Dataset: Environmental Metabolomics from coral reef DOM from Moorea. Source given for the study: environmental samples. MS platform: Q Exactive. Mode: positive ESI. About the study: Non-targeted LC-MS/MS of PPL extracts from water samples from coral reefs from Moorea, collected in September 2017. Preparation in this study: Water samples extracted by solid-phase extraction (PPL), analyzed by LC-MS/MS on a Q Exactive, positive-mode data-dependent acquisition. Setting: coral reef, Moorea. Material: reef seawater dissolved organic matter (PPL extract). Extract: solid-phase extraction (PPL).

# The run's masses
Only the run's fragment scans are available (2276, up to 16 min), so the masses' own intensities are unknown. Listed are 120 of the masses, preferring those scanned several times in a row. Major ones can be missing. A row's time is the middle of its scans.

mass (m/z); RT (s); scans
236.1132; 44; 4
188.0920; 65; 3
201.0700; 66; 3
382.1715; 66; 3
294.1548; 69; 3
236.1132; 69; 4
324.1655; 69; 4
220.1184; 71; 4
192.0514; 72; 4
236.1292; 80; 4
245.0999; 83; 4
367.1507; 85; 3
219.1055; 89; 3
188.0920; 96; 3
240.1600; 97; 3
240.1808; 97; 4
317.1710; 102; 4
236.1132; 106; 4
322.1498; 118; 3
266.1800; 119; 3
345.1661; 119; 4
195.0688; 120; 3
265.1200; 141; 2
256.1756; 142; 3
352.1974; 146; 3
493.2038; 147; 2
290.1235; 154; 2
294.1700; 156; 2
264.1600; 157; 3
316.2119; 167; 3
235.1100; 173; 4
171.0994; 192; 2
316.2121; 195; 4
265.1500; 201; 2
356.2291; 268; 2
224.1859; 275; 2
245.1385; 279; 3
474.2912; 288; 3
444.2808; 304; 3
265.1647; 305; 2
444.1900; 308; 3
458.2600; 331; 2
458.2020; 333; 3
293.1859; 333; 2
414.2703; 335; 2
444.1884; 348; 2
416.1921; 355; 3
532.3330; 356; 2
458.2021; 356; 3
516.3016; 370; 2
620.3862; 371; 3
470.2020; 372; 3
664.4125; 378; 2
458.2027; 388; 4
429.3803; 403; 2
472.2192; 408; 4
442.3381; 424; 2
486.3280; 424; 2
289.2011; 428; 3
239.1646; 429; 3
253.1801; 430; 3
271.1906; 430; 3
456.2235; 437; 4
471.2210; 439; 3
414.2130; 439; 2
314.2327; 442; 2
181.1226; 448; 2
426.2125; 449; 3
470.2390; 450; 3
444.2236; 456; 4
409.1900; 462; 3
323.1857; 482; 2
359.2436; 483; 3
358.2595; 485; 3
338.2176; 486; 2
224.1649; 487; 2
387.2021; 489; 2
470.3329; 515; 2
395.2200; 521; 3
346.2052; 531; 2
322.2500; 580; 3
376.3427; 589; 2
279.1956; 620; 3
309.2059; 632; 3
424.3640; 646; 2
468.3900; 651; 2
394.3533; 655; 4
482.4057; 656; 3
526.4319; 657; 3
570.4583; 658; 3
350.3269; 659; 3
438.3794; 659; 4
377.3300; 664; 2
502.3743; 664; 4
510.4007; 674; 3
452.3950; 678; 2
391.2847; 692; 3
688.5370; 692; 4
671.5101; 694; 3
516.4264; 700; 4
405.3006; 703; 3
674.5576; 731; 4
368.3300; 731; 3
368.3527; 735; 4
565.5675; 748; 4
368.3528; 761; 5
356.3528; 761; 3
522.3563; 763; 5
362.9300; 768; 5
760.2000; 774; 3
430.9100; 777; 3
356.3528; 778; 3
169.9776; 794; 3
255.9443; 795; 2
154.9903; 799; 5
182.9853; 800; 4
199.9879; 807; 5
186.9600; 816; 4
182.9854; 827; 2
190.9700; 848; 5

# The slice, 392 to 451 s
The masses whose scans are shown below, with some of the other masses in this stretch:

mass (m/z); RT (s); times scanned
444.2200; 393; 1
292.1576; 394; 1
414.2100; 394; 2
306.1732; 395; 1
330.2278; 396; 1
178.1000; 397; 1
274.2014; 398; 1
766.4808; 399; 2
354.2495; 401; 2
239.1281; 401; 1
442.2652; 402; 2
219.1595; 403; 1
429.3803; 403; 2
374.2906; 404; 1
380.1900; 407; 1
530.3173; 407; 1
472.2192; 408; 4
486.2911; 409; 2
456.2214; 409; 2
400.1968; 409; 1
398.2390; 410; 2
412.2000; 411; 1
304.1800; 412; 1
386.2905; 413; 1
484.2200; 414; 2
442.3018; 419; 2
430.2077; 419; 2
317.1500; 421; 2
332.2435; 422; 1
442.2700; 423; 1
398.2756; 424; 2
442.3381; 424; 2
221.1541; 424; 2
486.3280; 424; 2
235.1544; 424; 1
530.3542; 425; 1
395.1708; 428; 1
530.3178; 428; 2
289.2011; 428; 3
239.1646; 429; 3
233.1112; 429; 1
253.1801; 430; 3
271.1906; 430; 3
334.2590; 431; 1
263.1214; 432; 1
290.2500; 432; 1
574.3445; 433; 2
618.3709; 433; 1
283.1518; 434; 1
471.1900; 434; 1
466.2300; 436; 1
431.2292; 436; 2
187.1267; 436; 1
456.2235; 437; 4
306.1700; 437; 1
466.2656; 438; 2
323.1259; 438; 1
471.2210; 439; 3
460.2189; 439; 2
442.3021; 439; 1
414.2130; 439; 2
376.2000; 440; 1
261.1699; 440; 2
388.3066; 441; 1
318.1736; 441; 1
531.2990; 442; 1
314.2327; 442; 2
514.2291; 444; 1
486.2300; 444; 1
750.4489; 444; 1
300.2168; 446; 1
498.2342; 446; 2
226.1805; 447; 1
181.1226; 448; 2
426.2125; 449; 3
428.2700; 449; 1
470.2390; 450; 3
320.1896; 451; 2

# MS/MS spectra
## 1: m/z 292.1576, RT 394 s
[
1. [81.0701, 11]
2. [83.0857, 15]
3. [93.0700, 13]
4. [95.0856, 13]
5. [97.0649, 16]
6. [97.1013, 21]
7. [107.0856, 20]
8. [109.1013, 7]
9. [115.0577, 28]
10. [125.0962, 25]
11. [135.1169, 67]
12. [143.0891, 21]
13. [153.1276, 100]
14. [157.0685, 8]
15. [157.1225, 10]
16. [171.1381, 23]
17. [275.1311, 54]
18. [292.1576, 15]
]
The ion is C13H26NO4S+.

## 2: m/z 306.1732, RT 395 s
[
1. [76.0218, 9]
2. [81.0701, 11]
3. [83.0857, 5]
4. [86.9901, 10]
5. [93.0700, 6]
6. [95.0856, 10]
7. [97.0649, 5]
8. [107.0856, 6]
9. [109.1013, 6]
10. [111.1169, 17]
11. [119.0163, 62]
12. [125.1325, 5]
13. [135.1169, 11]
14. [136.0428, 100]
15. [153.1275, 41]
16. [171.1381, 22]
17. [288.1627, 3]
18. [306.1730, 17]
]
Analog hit: 3-hydroxydecanoyl cysteine | CCCCCCCC(O)CC(=O)NC(CS)C(=O)O | [M+H]+ | delta +14.0157 | +CH2. Likely C14H27NO4S, observed as [M+H]+. The scaffold is a hypothesis.

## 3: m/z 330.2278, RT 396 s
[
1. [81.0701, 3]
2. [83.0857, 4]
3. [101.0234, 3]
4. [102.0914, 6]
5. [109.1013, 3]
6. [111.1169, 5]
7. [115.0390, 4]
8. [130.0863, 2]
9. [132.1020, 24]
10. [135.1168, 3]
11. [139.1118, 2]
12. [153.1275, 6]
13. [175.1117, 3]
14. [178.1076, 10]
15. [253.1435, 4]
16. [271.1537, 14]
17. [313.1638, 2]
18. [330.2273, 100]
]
The ion is C17H32NO5+.

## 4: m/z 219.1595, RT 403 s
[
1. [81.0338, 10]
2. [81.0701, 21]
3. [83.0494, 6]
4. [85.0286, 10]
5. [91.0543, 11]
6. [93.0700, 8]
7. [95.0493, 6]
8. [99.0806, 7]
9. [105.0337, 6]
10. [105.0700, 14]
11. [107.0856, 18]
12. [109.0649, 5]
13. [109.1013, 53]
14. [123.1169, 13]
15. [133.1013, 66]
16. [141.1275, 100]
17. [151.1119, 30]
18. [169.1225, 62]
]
Ion C11H23O4+, likely [M+H]+ of C11H22O4; structure open.

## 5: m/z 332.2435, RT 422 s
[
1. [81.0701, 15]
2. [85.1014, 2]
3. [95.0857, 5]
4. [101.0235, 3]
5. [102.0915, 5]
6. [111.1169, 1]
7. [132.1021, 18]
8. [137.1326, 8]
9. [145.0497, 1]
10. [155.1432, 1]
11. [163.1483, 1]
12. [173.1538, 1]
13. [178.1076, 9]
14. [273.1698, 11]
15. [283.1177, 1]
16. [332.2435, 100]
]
The ion is C17H34NO5+.

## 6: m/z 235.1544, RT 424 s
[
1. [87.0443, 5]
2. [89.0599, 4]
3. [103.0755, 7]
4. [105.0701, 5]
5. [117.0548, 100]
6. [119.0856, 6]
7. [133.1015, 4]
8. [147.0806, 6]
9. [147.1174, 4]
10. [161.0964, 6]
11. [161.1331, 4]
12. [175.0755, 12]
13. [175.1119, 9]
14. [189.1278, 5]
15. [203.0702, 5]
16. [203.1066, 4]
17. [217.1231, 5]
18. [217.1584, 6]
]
Ion C11H23O5+, likely [M+H]+ of C11H22O5; structure open.

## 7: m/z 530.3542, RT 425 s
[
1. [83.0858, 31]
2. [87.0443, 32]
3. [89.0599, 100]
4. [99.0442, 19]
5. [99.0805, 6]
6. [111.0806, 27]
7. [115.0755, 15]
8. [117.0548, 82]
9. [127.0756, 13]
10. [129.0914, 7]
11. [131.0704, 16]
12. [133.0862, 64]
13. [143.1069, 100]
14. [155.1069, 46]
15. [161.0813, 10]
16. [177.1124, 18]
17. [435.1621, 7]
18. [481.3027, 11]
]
Ion C24H52NO11+, likely [M+NH4]+ of C24H48O11; structure open.

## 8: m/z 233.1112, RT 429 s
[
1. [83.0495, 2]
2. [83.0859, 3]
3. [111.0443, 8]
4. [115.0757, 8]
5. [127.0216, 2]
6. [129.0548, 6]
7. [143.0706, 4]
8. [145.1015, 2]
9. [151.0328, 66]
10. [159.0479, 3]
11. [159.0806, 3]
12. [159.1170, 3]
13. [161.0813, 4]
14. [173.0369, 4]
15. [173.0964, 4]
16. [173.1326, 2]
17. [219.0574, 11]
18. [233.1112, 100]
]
[M+H]+ of C13H16N2S; a weak lead is N-Cyclohexyl-1,3-benzothiazol-2-amine, c1ccc2sc(NC3CCCCC3)nc2c1 or something close to it. A better scan would help confirm this.
Structure candidates for C13H16N2S [M+H]+, most likely first:
- N-Cyclohexyl-1,3-benzothiazol-2-amine, c1ccc2sc(NC3CCCCC3)nc2c1 0.31
- 3-cyclohexyl-1H-benzimidazole-2-thione, S=c1[nH]c2ccccc2n1C1CCCCC1 0.03
- something else 0.66

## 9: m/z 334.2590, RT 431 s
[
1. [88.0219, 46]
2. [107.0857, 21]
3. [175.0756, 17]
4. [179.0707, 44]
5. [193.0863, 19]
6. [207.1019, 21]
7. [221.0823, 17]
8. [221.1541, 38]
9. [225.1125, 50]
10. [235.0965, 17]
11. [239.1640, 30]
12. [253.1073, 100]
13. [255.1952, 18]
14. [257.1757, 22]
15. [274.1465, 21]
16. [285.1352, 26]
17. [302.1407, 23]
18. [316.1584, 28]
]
The ion is C17H36NO5+. A better scan would help confirm this.

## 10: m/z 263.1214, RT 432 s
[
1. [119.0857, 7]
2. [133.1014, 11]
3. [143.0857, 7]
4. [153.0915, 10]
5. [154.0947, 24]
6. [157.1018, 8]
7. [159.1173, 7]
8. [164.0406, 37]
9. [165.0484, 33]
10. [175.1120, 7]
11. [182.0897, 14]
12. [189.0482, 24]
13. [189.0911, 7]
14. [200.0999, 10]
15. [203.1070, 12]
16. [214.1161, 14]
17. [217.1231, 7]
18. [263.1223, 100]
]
Small ions: 159.1173 C12H15+, 157.1018 C12H13+, 143.0857 C11H11+, 133.1014 C10H13+, 119.0857 C9H11+. Tentative formulas, best first: C14H19N2OS+, score 0.30.

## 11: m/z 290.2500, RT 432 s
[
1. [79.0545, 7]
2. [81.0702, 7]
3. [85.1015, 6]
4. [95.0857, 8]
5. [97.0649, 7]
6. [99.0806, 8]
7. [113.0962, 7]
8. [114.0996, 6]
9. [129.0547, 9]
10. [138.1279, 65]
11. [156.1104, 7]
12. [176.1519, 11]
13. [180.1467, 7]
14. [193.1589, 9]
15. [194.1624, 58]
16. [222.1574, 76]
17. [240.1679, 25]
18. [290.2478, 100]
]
Small ions: 138.1279 C9H16N+, 95.0857 C7H11+, 85.1015 C6H13+, 81.0702 C6H9+, 79.0545 C6H7+.

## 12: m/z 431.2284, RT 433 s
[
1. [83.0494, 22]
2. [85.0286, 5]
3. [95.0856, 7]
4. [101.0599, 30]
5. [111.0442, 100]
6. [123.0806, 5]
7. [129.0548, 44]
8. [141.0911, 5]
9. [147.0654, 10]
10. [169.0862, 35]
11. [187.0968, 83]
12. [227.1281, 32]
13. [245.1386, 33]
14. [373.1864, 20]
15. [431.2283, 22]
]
Ion C21H35O9+, likely [M+H]+ of C21H34O9; structure open.

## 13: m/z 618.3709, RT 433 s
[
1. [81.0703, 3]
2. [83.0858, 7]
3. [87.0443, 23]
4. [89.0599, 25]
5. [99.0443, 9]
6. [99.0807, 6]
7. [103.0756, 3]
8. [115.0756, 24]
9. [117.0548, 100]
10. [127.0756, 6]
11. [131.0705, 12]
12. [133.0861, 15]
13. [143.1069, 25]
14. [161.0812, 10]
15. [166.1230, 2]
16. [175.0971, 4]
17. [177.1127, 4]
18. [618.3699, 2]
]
Ion C27H56NO14+, likely [M+NH4]+ of C27H52O14; structure open.
Structure candidates for C27H52O14 [M+NH4]+, most likely first:
- C=COCCOCCOCCOCCOCCOCCOCCOCCOCCOCCOCCOCC(=O)OC 0.27
- C=COCCOCCOCCOCCOCCOCCOCCOCCOCCOCCOCCOCCC(=O)O 0.08
- CCCC(=O)OCCOCCOCCOCCOCCOCCOCCOCCOCCOCCOCC(=O)OC 0.05
- something else 0.60

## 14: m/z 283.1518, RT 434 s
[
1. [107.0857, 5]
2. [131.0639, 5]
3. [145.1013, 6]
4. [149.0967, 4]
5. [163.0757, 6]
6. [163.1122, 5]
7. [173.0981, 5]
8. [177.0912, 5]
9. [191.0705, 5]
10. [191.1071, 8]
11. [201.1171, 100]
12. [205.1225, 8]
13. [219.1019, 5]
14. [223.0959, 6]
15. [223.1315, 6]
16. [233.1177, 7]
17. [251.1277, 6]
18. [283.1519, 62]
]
The ion is C13H24NaO5+. This ion alone may not settle the call. Much of the strong signal is not assigned to this ion.

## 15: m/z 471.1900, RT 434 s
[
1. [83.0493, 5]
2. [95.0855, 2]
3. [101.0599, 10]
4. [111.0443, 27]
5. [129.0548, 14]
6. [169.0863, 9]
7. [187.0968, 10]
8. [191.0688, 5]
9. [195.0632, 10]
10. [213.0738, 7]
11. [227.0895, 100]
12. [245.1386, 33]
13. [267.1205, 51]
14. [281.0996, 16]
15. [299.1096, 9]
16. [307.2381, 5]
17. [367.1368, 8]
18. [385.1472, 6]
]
Small ions: 169.0863 C9H13O3+, 129.0548 C6H9O3+, 111.0443 C6H7O2+, 101.0599 C5H9O2+.

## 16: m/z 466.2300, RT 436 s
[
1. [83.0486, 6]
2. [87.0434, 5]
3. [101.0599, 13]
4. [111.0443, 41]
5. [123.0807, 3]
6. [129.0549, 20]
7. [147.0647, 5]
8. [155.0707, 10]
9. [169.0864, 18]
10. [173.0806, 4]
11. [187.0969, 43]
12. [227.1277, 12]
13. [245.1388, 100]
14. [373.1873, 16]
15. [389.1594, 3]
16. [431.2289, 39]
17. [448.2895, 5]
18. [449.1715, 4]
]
Ion formula probably C20H36NO11+.
Structure candidates for C20H32O11 [M+NH4]+, most likely first:
- CC(O)CC(=O)OC(C)CC(=O)OC(C)CC(=O)OC(C)CC(=O)OC(C)CC(=O)O 0.36
- something else 0.64

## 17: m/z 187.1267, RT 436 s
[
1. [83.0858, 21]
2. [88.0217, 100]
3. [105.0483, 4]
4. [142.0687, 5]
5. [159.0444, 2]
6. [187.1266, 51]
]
[M+H]+ of C9H18N2S, probably 3-cyclohexyl-1,1-dimethylthiourea, CN(C)C(=S)NC1CCCCC1.
Structure candidates for C9H18N2S [M+H]+, most likely first:
- 3-cyclohexyl-1,1-dimethylthiourea, CN(C)C(=S)NC1CCCCC1 0.75
- something else 0.25

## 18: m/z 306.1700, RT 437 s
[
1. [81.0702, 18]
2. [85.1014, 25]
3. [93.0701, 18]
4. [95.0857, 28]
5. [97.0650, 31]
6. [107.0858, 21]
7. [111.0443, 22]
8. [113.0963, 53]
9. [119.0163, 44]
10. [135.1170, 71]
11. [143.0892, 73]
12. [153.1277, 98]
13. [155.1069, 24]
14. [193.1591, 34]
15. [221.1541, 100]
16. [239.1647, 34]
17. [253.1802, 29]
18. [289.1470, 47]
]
Ion C17H24NO4+, likely [M+NH4]+ of C17H20O4; structure open. A better scan would help confirm this.

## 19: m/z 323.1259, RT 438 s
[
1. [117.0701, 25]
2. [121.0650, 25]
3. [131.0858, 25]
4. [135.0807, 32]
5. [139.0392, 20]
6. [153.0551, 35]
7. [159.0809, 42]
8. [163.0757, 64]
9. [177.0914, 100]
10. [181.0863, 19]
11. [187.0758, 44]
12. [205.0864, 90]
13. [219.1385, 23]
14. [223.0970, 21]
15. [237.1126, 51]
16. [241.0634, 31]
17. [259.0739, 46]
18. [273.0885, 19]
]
The ion is C18H20NaO4+. This ion alone may not settle the call.

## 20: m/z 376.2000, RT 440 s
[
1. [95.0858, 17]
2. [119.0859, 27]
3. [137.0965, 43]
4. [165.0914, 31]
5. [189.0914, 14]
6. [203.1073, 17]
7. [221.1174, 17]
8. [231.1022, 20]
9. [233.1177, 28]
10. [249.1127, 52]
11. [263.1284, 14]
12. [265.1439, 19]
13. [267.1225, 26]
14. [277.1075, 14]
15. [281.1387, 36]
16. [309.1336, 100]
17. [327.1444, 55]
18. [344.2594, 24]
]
Small ions: 165.0914 C10H13O2+, 137.0965 C9H13O+, 119.0859 C9H11+, 95.0858 C7H11+.

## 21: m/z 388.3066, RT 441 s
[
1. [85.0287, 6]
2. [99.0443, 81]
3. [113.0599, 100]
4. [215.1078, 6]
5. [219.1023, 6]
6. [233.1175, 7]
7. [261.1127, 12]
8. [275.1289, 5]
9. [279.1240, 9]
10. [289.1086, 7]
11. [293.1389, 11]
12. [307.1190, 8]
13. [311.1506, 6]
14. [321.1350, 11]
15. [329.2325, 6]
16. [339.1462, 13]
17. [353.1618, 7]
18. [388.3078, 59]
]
Ion formula probably C21H42NO5+.

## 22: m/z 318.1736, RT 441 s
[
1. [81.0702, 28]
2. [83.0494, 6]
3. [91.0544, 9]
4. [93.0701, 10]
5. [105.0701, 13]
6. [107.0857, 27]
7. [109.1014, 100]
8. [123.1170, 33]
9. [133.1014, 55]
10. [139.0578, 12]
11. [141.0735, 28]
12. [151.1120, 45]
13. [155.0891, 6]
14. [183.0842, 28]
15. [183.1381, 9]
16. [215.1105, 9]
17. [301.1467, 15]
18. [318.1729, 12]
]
The ion is C15H28NO4S+. Class: Carboxylic acids and derivatives.

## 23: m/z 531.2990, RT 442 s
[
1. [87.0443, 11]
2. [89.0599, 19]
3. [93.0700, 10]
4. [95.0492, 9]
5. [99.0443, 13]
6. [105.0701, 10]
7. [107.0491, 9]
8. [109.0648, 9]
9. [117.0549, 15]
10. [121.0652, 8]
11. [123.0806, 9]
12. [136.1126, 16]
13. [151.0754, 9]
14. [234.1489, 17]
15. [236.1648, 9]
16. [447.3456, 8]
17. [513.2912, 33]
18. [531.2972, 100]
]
Small ions: 136.1126 C9H14N+, 117.0549 C5H9O3+, 99.0443 C5H7O2+, 89.0599 C4H9O2+, 87.0443 C4H7O2+. Commonly read as 89.0599 (polyethylene glycol unit), though other structures fit.

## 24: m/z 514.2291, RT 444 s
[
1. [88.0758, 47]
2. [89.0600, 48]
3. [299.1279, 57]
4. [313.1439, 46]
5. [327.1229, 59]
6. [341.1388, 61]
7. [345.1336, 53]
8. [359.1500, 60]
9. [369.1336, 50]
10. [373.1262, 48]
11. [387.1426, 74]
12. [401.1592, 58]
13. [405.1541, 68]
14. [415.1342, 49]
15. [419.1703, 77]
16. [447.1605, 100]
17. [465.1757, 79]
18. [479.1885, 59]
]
Ion formula probably C24H36NO11+.

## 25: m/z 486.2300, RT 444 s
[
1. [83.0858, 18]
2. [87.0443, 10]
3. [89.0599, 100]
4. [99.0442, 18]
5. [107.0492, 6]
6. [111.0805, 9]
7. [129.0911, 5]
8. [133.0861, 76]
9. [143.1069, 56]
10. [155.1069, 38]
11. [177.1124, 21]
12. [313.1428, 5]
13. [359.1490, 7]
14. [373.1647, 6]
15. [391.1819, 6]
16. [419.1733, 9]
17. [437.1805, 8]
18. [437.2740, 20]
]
Small ions: 155.1069 C9H15O2+, 143.1069 C8H15O2+, 133.0861 C6H13O3+, 99.0442 C5H7O2+, 89.0599 C4H9O2+. Commonly read as 133.0861 (polyethylene glycol unit), 89.0599 (polyethylene glycol unit), though other structures fit.

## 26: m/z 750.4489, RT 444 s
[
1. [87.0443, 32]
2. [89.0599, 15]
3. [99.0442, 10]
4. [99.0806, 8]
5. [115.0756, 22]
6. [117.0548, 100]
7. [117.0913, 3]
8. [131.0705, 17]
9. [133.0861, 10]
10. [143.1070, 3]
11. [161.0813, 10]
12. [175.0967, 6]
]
Ion C33H68NO17+, likely [M+NH4]+ of C33H64O17; structure open. Class: Carboxylic acids and derivatives.
Structure candidates for C33H64O17 [M+NH4]+, most likely first:
- COC(=O)COCCOCCOCCOCCOCCOCCOCCOCCOCCOCCOCCOCCOCC(=O)OC(C)(C)C 0.04
- CC(C)(C)OC(=O)COCCOCCOCCOCCOCCOCCOCCOCCOCCOCCOCCOCCOCCC(=O)O 0.04
- CCOC(=O)CCOCCOCCOCCOCCOCCOCCOCCOCCOCCOCCOCCOCCOCCC(=O)OC 0.04
- something else 0.88

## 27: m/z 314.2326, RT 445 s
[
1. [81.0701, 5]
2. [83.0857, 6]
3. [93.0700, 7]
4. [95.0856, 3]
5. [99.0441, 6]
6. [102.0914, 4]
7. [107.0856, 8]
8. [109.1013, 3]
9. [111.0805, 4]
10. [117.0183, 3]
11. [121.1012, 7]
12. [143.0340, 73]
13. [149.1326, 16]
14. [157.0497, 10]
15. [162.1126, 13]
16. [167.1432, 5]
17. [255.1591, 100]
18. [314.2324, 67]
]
Losses from the precursor: C3H9N to 255.1591. Ion C17H32NO4+, likely [M]+ of C17H32NO4; structure open.
Structure candidates for C17H32NO4 [M]+, most likely first:
- C=CCCCCCCCCC(=O)OC(C[N+](C)(C)C)C(=O)O (in silico) 0.17
- something else 0.83

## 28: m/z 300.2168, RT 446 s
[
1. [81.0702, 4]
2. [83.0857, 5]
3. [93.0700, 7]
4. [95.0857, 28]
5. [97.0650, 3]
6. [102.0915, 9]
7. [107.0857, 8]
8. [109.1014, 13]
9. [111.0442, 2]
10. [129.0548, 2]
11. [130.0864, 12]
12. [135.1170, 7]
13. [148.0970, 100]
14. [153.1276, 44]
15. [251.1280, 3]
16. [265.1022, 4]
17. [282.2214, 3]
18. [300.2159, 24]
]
Ion C16H30NO4+; neutral C16H29NO4, RDBE 3; structure open.

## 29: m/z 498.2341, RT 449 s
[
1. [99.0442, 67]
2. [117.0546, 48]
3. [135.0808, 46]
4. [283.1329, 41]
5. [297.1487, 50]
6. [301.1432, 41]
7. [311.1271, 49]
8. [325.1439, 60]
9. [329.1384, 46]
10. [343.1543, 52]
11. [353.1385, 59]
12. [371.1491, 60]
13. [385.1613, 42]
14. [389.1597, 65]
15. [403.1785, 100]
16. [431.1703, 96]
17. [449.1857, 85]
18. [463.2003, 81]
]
Ion C24H36NO10+, likely [M+NH4]+ of C24H32O10; structure open.

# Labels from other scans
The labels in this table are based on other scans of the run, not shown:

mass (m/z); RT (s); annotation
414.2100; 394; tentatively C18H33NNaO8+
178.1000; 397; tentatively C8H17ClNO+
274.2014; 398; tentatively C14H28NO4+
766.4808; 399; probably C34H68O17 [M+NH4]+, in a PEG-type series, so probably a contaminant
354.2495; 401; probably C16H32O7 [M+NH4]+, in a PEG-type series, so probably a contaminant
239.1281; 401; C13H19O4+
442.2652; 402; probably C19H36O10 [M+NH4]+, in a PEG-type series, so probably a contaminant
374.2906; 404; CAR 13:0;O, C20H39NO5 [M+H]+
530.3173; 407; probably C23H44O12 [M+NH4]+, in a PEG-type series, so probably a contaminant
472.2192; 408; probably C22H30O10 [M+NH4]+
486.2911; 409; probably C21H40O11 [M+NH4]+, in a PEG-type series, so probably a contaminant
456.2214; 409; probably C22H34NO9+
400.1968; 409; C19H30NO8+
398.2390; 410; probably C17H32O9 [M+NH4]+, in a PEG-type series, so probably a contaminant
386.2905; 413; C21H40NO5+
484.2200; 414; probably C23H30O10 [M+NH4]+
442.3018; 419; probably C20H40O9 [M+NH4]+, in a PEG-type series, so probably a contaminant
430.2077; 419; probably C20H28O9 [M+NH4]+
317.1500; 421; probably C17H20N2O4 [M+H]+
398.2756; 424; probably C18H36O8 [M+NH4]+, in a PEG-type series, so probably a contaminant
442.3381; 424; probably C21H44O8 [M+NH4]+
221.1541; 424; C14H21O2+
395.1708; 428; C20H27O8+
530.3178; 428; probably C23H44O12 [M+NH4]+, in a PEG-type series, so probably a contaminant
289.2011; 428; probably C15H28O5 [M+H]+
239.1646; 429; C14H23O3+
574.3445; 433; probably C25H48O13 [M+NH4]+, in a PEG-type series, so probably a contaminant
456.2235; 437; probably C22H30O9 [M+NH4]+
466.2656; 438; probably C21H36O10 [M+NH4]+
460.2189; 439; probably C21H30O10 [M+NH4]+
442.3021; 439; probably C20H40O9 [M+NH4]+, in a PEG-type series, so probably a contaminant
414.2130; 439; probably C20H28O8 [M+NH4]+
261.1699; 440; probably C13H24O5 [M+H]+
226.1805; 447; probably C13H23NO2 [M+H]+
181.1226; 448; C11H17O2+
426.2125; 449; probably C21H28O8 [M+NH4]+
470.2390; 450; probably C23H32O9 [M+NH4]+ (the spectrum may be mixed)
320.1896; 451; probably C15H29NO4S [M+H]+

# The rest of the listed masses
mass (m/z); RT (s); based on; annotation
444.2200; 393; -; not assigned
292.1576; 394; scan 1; C13H26NO4S+
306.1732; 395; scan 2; probably C14H27NO4S [M+H]+
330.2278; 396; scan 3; C17H32NO5+
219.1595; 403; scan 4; probably C11H22O4 [M+H]+
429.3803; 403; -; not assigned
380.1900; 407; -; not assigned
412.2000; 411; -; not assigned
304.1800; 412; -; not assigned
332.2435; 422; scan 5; C17H34NO5+
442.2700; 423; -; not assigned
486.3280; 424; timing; probably [2M+NH4]+ of the molecule that gives 235.1544 (C11H22O5)
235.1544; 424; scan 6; probably C11H22O5 [M+H]+
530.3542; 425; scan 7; probably C24H48O11 [M+NH4]+, in a PEG-type series, so probably a contaminant
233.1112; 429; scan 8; tentatively N-Cyclohexyl-1,3-benzothiazol-2-amine or an isomer, C13H16N2S [M+H]+, usually a lab contaminant
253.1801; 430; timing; probably [M+H-2H2O]+ of the molecule that gives 289.2011 (C15H28O5)
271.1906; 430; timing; probably [M+H-H2O]+ of the molecule that gives 289.2011 (C15H28O5)
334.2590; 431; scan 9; probably C17H36NO5+
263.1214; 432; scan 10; not assigned
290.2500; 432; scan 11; not assigned
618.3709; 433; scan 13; probably C27H52O14 [M+NH4]+, in a PEG-type series, so probably a contaminant
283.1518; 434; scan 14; probably C13H24NaO5+ (the spectrum may be mixed)
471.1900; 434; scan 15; not assigned
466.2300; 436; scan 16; tentatively C20H36NO11+
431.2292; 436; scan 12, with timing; probably [M+H-H2O]+ of the molecule that gives 466.2656 (C21H36O10)
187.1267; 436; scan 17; likely 3-cyclohexyl-1,1-dimethylthiourea, C9H18N2S [M+H]+
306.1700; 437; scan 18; probably C17H20O4 [M+NH4]+
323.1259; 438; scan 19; probably C18H20NaO4+
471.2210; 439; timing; probably [M+Na]+ of the molecule that gives 466.2656 (C21H36O10)
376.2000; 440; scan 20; not assigned
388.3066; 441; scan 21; tentatively C21H42NO5+
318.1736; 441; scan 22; C15H28NO4S+
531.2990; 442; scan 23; not assigned
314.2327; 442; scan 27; probably C17H32NO4 [M]+
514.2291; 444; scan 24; tentatively C24H36NO11+
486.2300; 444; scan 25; not assigned
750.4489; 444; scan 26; probably C33H64O17 [M+NH4]+
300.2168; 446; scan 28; C16H30NO4+
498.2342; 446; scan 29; probably C24H32O10 [M+NH4]+
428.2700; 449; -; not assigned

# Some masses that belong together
- At 424 s, 2 masses probably come from one molecule, C11H22O5: 235.1544 [M+H]+ and 486.3280 [2M+NH4]+.
- At 428 s, 3 masses probably come from one molecule, C15H28O5: 289.2011 [M+H]+, 271.1906 [M+H-H2O]+ and 253.1801 [M+H-2H2O]+.
- At 438 s, 3 masses probably come from one molecule, C21H36O10: 466.2656 [M+NH4]+, 471.2210 [M+Na]+ and 431.2292 [M+H-H2O]+.